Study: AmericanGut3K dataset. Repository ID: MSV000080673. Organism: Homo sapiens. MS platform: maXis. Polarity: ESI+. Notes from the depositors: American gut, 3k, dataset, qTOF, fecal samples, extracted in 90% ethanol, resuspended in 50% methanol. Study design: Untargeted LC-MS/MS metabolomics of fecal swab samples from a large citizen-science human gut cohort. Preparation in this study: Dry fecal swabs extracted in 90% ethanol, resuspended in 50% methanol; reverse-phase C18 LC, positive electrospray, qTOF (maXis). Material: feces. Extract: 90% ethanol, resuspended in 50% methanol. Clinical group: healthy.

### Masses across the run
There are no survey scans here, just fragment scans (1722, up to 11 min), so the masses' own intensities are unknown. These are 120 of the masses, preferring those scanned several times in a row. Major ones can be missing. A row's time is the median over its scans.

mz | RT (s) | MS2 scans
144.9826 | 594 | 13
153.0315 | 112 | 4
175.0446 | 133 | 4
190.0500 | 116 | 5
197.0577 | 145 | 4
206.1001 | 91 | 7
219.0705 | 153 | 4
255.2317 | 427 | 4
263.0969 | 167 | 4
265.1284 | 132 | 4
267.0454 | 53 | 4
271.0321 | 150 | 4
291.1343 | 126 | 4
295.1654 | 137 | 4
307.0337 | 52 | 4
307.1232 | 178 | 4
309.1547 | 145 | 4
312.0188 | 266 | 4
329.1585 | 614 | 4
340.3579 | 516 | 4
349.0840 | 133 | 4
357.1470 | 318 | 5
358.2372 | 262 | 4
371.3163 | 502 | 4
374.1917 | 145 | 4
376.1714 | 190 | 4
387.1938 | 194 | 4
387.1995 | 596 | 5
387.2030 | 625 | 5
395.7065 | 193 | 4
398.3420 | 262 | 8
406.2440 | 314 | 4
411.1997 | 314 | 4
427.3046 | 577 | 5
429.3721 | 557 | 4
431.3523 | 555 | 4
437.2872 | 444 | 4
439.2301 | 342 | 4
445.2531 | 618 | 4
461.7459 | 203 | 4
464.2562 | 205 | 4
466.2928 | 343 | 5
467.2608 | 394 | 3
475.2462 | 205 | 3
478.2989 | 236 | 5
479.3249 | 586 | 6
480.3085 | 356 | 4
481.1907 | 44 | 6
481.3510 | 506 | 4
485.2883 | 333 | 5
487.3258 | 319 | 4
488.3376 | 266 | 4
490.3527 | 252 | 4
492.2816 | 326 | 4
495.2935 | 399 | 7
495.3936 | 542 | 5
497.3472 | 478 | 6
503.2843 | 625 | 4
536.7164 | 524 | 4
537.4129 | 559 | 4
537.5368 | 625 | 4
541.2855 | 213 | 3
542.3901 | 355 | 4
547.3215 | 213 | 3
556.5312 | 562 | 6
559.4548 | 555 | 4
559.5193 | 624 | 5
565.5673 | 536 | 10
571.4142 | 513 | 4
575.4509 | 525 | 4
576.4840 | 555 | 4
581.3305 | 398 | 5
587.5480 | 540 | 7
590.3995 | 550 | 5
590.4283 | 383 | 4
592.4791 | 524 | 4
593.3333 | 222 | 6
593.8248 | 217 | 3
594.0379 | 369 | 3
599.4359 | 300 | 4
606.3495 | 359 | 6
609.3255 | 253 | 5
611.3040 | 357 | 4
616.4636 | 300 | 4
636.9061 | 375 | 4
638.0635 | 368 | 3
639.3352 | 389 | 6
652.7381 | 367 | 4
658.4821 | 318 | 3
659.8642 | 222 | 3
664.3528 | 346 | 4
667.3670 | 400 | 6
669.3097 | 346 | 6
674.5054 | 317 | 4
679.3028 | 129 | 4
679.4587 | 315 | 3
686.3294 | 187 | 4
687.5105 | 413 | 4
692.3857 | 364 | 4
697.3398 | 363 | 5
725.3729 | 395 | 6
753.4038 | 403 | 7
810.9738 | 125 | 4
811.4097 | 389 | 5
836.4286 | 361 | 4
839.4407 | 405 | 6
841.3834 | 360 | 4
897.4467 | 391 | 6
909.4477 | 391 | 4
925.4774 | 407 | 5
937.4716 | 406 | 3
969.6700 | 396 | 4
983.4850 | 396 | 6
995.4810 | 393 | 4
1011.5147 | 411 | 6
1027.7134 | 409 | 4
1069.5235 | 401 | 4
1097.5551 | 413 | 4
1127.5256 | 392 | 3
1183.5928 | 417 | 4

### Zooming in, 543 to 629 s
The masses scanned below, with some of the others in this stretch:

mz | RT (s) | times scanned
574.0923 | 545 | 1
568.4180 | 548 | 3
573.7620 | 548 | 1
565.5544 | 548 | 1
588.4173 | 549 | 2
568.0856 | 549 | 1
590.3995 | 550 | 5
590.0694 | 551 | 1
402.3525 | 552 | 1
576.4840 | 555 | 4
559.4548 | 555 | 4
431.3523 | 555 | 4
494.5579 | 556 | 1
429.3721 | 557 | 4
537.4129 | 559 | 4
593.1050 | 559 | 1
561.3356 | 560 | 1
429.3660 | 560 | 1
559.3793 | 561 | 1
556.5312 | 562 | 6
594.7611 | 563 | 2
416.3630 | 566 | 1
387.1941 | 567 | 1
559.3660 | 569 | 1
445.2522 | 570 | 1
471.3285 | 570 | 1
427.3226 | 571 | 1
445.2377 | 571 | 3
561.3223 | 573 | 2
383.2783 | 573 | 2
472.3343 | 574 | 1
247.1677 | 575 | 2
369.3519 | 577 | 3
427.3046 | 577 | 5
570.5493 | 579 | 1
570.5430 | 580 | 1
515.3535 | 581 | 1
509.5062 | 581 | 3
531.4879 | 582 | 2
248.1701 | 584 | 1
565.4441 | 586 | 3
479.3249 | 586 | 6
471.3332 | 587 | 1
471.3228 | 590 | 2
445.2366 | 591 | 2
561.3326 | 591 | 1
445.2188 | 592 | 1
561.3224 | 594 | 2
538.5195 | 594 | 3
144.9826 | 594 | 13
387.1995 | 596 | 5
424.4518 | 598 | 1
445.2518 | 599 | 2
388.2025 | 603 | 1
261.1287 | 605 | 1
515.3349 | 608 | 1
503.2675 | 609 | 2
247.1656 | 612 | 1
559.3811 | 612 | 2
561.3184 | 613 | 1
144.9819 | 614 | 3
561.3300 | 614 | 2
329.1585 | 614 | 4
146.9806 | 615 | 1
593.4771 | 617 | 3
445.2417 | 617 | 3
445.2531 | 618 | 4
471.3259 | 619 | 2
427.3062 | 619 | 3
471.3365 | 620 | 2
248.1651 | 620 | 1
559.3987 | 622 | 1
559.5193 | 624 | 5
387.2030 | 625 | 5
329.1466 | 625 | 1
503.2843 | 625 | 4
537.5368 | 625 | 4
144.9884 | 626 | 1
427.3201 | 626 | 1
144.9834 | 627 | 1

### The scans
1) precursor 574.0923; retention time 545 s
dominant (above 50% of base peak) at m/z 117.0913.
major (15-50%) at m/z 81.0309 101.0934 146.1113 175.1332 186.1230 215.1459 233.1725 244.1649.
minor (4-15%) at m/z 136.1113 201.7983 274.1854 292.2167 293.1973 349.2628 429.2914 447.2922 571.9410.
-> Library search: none. No formula scored well. Fragments with one fitting formula: 136.1113 C9H14N+, 117.0913 C6H13O2+.

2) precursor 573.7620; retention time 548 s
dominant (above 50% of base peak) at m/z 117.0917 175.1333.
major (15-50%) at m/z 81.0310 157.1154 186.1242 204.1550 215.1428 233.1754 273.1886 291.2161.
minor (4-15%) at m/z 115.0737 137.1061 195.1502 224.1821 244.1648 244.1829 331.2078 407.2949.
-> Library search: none. No formula scored well. Fragments with one fitting formula: 117.0917 C6H13O2+.

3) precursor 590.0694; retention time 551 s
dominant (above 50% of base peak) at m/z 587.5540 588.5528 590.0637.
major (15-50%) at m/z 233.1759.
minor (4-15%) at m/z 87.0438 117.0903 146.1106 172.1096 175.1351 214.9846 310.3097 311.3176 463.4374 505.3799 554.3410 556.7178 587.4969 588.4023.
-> Likely inorganic or metal-containing ion. This scan alone may not settle the call.

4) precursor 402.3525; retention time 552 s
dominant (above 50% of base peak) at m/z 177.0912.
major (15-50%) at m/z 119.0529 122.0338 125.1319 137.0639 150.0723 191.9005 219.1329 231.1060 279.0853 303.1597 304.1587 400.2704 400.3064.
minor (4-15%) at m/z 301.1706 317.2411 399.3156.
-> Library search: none. No formula scored well. Fragments with one fitting formula: 125.1319 C9H17+, 122.0338 C5H4N3O+.

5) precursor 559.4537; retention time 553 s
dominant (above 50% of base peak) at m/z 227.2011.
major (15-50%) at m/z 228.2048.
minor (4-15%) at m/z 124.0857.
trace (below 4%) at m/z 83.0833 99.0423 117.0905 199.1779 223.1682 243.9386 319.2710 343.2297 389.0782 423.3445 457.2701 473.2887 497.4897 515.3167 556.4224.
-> Ion formula probably C32H63O7+. This scan alone may not settle the call.
Ranked candidates for C32H62O7 [M+H]+: CCCCCCCCCCCC(=O)OCCOCCOCCOCCOC(=O)CCCCCCCCCCC: 18%; something else: 82%
Assigned peaks: 227.2011 = C14H27O2+

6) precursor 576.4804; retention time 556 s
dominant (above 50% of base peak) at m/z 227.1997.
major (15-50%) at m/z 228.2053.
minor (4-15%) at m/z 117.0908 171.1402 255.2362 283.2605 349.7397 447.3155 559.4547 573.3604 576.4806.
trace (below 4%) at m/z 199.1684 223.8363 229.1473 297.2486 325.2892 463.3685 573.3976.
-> Ion formula probably C32H66NO7+. This scan alone may not settle the call.
Assigned peaks: 117.0908 = C6H13O2+; 227.1997 = C14H27O2+; 559.4547 = C32H63O7+ (loss of NH3); 576.4806 = C32H66NO7+ (precursor)

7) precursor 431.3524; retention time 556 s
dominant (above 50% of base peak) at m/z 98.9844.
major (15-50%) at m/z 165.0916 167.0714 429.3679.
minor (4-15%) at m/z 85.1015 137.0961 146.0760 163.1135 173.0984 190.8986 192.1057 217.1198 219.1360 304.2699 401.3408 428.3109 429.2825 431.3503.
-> Ion formula probably C28H47O3+. This scan alone may not settle the call. Much of the strong signal is not assigned to this ion.

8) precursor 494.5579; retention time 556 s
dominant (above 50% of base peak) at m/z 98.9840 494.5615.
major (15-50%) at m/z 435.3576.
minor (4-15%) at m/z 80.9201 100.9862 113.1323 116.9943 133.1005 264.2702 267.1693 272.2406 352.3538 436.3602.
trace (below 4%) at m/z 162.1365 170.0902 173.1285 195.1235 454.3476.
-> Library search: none. No formula scored well. Fragments with one fitting formula: 113.1323 C8H17+.

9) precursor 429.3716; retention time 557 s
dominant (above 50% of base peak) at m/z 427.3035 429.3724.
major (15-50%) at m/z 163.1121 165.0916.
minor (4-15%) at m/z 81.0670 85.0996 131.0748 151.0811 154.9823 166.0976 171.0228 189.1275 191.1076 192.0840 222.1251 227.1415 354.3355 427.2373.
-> Ion formula C29H49O2+; adduct and structure open. This scan alone may not settle the call.

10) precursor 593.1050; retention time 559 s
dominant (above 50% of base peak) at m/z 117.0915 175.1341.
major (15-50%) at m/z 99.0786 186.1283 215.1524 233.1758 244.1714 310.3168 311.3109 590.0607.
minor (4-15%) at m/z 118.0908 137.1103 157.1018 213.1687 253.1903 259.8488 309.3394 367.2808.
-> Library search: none. No formula scored well. Fragments with one fitting formula: 157.1018 C12H13+, 117.0915 C6H13O2+.

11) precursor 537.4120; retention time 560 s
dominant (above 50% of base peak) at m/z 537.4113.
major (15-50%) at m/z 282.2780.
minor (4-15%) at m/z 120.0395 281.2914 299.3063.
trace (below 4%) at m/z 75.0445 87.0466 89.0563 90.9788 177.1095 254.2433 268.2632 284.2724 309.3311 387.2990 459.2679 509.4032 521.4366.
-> Ion formula C30H58NaO6+; adduct and structure open. Another ion of the same compound would help confirm this.

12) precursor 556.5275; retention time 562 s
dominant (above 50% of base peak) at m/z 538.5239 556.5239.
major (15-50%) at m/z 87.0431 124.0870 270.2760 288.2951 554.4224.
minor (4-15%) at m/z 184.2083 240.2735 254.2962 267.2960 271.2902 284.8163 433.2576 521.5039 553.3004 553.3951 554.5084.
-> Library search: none. No formula scored well. Fragments with one fitting formula: 87.0431 C4H7O2+.

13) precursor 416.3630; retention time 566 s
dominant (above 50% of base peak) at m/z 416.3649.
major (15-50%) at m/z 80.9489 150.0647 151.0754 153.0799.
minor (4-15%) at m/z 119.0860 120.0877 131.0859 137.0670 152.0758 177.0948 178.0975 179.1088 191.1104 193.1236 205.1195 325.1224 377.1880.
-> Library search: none. No formula scored well. Fragments with one fitting formula: 131.0859 C10H11+, 119.0860 C9H11+.

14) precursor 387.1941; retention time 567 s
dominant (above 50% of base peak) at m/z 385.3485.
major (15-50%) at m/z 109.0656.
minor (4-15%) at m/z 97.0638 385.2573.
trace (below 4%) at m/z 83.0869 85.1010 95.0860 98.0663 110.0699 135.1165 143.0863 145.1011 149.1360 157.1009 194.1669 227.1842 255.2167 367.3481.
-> Ion formula probably C21H27N2O5+. This scan alone may not settle the call.

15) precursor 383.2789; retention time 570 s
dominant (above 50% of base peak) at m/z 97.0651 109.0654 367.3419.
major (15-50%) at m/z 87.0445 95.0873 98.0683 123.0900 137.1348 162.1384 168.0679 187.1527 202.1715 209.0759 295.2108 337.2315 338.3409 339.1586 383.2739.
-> Ion formula probably C22H39O5+. Much of the strong signal is not assigned to this ion.

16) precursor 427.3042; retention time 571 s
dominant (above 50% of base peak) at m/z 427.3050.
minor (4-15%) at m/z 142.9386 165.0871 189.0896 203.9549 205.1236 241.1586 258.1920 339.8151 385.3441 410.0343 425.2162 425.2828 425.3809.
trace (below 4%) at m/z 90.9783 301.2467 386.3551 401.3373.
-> Ion formula probably C22H44NaO6+. This scan alone may not settle the call.

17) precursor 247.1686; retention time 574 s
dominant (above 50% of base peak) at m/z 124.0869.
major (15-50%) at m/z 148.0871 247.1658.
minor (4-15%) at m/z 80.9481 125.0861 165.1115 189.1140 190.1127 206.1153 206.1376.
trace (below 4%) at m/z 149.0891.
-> Ion formula probably C16H23O2+. This scan alone may not settle the call.

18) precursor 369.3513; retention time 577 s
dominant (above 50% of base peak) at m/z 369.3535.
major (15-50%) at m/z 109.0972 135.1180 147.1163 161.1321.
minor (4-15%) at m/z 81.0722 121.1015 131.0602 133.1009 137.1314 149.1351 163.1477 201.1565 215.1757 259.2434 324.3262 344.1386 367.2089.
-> Ion formula C27H45+; adduct and structure open.

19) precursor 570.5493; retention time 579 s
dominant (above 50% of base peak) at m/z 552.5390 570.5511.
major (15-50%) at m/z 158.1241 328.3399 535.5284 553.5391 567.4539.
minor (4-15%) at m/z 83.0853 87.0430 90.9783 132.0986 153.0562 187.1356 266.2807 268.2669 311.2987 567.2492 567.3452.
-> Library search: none. No formula scored well. Neutral losses: H2O to 552.5390. Fragments with one fitting formula: 87.0430 C4H7O2+, 83.0853 C6H11+.

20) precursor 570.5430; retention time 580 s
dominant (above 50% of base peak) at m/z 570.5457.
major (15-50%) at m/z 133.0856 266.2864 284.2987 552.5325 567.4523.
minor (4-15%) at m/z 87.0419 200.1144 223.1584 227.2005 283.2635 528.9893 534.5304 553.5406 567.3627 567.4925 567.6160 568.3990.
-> Ion formula C35H72NO4+; adduct and structure open. This scan alone may not settle the call.

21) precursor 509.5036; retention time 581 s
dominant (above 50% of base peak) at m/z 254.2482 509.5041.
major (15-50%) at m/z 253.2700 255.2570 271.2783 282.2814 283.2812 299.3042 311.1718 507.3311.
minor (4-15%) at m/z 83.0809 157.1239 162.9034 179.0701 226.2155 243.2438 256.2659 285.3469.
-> Ion formula probably C32H65N2O2+.

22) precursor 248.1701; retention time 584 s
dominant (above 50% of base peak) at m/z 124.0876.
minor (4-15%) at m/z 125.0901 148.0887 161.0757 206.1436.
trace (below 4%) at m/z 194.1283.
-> Ion formula C11H23N2O4+; adduct and structure open. What was isolated is the M+1 isotope of that ion.

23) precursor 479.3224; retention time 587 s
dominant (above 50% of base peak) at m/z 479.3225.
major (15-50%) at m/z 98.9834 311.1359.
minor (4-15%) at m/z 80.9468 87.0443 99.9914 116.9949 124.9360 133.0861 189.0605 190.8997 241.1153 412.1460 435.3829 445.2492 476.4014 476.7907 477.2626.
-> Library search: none. No formula scored well. Fragments with one fitting formula: 87.0443 C4H7O2+.

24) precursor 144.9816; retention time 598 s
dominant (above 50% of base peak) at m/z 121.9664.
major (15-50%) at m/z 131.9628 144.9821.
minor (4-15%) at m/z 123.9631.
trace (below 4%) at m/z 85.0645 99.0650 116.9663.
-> Likely inorganic or metal-containing ion.

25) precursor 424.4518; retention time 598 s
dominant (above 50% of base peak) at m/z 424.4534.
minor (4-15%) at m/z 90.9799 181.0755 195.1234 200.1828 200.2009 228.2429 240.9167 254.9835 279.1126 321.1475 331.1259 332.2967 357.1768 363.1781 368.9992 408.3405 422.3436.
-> Ion formula probably C28H58NO+. This scan alone may not settle the call.

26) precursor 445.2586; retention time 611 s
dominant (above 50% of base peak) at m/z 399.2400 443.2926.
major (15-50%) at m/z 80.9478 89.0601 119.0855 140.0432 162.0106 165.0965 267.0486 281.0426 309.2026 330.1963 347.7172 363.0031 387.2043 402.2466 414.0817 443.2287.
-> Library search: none. No formula scored well. Fragments with one fitting formula: 119.0855 C9H11+, 89.0601 C4H9O2+. Possible markers: 89.0601 (polyethylene glycol unit).

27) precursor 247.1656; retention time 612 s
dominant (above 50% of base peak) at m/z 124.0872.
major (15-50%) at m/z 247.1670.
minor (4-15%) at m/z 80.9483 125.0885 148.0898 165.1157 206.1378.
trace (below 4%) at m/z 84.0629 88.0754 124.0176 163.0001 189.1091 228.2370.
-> Ion formula C11H23N2O4+; adduct and structure open. This scan alone may not settle the call.
Assigned peaks: 206.1378 = C9H20NO4+ (loss of C2H3N); 247.1670 = C11H23N2O4+ (precursor)

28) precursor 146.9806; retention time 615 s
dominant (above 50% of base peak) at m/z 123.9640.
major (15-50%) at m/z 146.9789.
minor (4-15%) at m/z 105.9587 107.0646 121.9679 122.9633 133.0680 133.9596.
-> Likely inorganic or metal-containing ion.

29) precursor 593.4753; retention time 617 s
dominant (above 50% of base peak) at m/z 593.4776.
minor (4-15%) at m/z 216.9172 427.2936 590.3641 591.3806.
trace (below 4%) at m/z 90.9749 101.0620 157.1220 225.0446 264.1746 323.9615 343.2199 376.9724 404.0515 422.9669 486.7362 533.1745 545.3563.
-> Ion formula probably C36H65O6+. This scan alone may not settle the call.

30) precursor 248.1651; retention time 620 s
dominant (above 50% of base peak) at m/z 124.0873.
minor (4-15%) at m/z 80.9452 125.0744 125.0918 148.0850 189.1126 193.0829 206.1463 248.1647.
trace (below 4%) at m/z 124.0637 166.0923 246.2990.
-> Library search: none. Tentative formulas, best first: C15H22NO2+, score 0.26.

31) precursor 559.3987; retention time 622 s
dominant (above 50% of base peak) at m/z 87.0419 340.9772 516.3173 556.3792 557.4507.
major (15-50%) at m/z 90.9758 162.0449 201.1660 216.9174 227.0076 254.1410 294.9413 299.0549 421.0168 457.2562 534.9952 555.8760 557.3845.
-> Ion formula probably C34H55O6+.

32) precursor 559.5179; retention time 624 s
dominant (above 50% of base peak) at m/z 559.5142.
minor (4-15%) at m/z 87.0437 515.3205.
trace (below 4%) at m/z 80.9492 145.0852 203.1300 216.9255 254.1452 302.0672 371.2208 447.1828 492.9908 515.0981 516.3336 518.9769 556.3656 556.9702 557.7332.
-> Ion formula probably C34H68N2NaO2+. Another ion of the same compound would help confirm this.

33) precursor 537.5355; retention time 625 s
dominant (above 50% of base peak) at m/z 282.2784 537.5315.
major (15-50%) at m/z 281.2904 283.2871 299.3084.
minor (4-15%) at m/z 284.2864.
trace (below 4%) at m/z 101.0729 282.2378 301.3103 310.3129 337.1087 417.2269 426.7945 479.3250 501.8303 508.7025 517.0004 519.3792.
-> Ion formula probably C34H69N2O2+. This scan alone may not settle the call.
Ranked candidates for C34H68N2O2 [M+H]+: N-[2-(hexadecanoylamino)ethyl]hexadecanamide, CCCCCCCCCCCCCCCC(=O)NCCNC(=O)CCCCCCCCCCCCCCC: 28%; 2-hexyl-N-[2-(2-hexyldecanoylamino)ethyl]decanamide, CCCCCCCCC(CCCCCC)C(=O)NCCNC(=O)C(CCCCCC)CCCCCCCC: 4%; something else: 68%
Assigned peaks: 282.2784 = C18H36NO+; 537.5315 = C34H69N2O2+ (precursor)

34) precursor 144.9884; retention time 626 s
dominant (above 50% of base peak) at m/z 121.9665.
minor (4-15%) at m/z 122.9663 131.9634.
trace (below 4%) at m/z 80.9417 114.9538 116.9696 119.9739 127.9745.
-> Likely inorganic or metal-containing ion.

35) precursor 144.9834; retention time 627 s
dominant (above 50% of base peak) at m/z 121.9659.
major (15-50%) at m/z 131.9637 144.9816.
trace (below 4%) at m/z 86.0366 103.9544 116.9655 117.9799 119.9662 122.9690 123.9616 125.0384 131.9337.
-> Likely inorganic or metal-containing ion.

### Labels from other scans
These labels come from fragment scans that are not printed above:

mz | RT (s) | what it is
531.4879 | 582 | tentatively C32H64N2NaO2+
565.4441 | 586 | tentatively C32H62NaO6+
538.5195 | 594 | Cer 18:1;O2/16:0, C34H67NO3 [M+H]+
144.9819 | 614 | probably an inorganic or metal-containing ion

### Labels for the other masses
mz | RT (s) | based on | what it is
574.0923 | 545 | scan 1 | unlabelled
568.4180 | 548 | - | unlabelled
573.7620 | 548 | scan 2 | unlabelled
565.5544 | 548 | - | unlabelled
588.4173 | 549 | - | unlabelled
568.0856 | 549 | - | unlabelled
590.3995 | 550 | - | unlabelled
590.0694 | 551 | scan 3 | probably an inorganic or metal-containing ion
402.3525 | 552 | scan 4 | unlabelled
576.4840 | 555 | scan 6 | tentatively C32H66NO7+
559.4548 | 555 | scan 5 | tentatively C32H63O7+
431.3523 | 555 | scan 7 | tentatively C28H47O3+ (the spectrum may be mixed)
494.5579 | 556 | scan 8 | unlabelled
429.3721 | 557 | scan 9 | probably C29H49O2+
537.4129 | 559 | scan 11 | probably C30H58NaO6+
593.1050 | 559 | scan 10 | unlabelled
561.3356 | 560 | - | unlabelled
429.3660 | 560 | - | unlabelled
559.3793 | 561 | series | probably a PEG-type polymer or detergent, one of a series with steps of C2H4O
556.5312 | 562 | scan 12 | unlabelled
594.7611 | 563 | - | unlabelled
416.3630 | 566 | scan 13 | unlabelled
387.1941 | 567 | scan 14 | tentatively C21H27N2O5+
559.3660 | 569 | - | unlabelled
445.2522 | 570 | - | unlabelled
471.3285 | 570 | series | probably a PEG-type polymer or detergent, one of a series with steps of C2H4O
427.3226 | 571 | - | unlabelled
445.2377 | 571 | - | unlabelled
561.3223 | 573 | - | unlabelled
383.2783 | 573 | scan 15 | tentatively C22H39O5+ (the spectrum may be mixed), in a PEG-type series, so probably a contaminant
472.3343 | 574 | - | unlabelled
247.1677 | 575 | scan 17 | tentatively C16H23O2+
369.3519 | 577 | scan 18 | probably C27H45+
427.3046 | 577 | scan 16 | tentatively C22H44NaO6+, in a PEG-type series, so probably a contaminant
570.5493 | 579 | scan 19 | unlabelled
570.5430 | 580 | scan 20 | probably C35H72NO4+
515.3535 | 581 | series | probably a PEG-type polymer or detergent, one of a series with steps of C2H4O
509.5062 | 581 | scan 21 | tentatively C32H65N2O2+
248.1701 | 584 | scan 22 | perhaps an isotope peak of C11H23N2O4+
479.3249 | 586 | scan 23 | unlabelled
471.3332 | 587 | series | probably a PEG-type polymer or detergent, one of a series with steps of C2H4O
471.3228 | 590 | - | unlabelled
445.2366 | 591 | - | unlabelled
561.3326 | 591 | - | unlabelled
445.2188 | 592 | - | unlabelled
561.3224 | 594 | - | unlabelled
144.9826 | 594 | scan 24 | probably an inorganic or metal-containing ion
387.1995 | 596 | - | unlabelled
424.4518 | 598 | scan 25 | tentatively C28H58NO+
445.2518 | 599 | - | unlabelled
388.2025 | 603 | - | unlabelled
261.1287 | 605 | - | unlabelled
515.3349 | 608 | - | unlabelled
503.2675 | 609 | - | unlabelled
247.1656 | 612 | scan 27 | probably C11H23N2O4+
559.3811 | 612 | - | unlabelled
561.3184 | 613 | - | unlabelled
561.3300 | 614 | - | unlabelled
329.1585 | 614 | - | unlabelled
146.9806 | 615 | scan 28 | probably an inorganic or metal-containing ion
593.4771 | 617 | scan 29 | tentatively C36H65O6+
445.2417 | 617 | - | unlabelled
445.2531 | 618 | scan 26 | unlabelled
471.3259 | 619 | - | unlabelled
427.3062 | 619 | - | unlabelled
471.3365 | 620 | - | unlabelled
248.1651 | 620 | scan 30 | unlabelled
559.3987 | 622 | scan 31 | tentatively C34H55O6+
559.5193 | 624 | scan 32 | tentatively C34H68N2NaO2+
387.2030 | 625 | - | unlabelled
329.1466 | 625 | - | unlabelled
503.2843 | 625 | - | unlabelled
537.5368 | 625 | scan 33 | tentatively C34H69N2O2+
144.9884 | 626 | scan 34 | probably an inorganic or metal-containing ion
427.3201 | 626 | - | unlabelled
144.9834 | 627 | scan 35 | probably an inorganic or metal-containing ion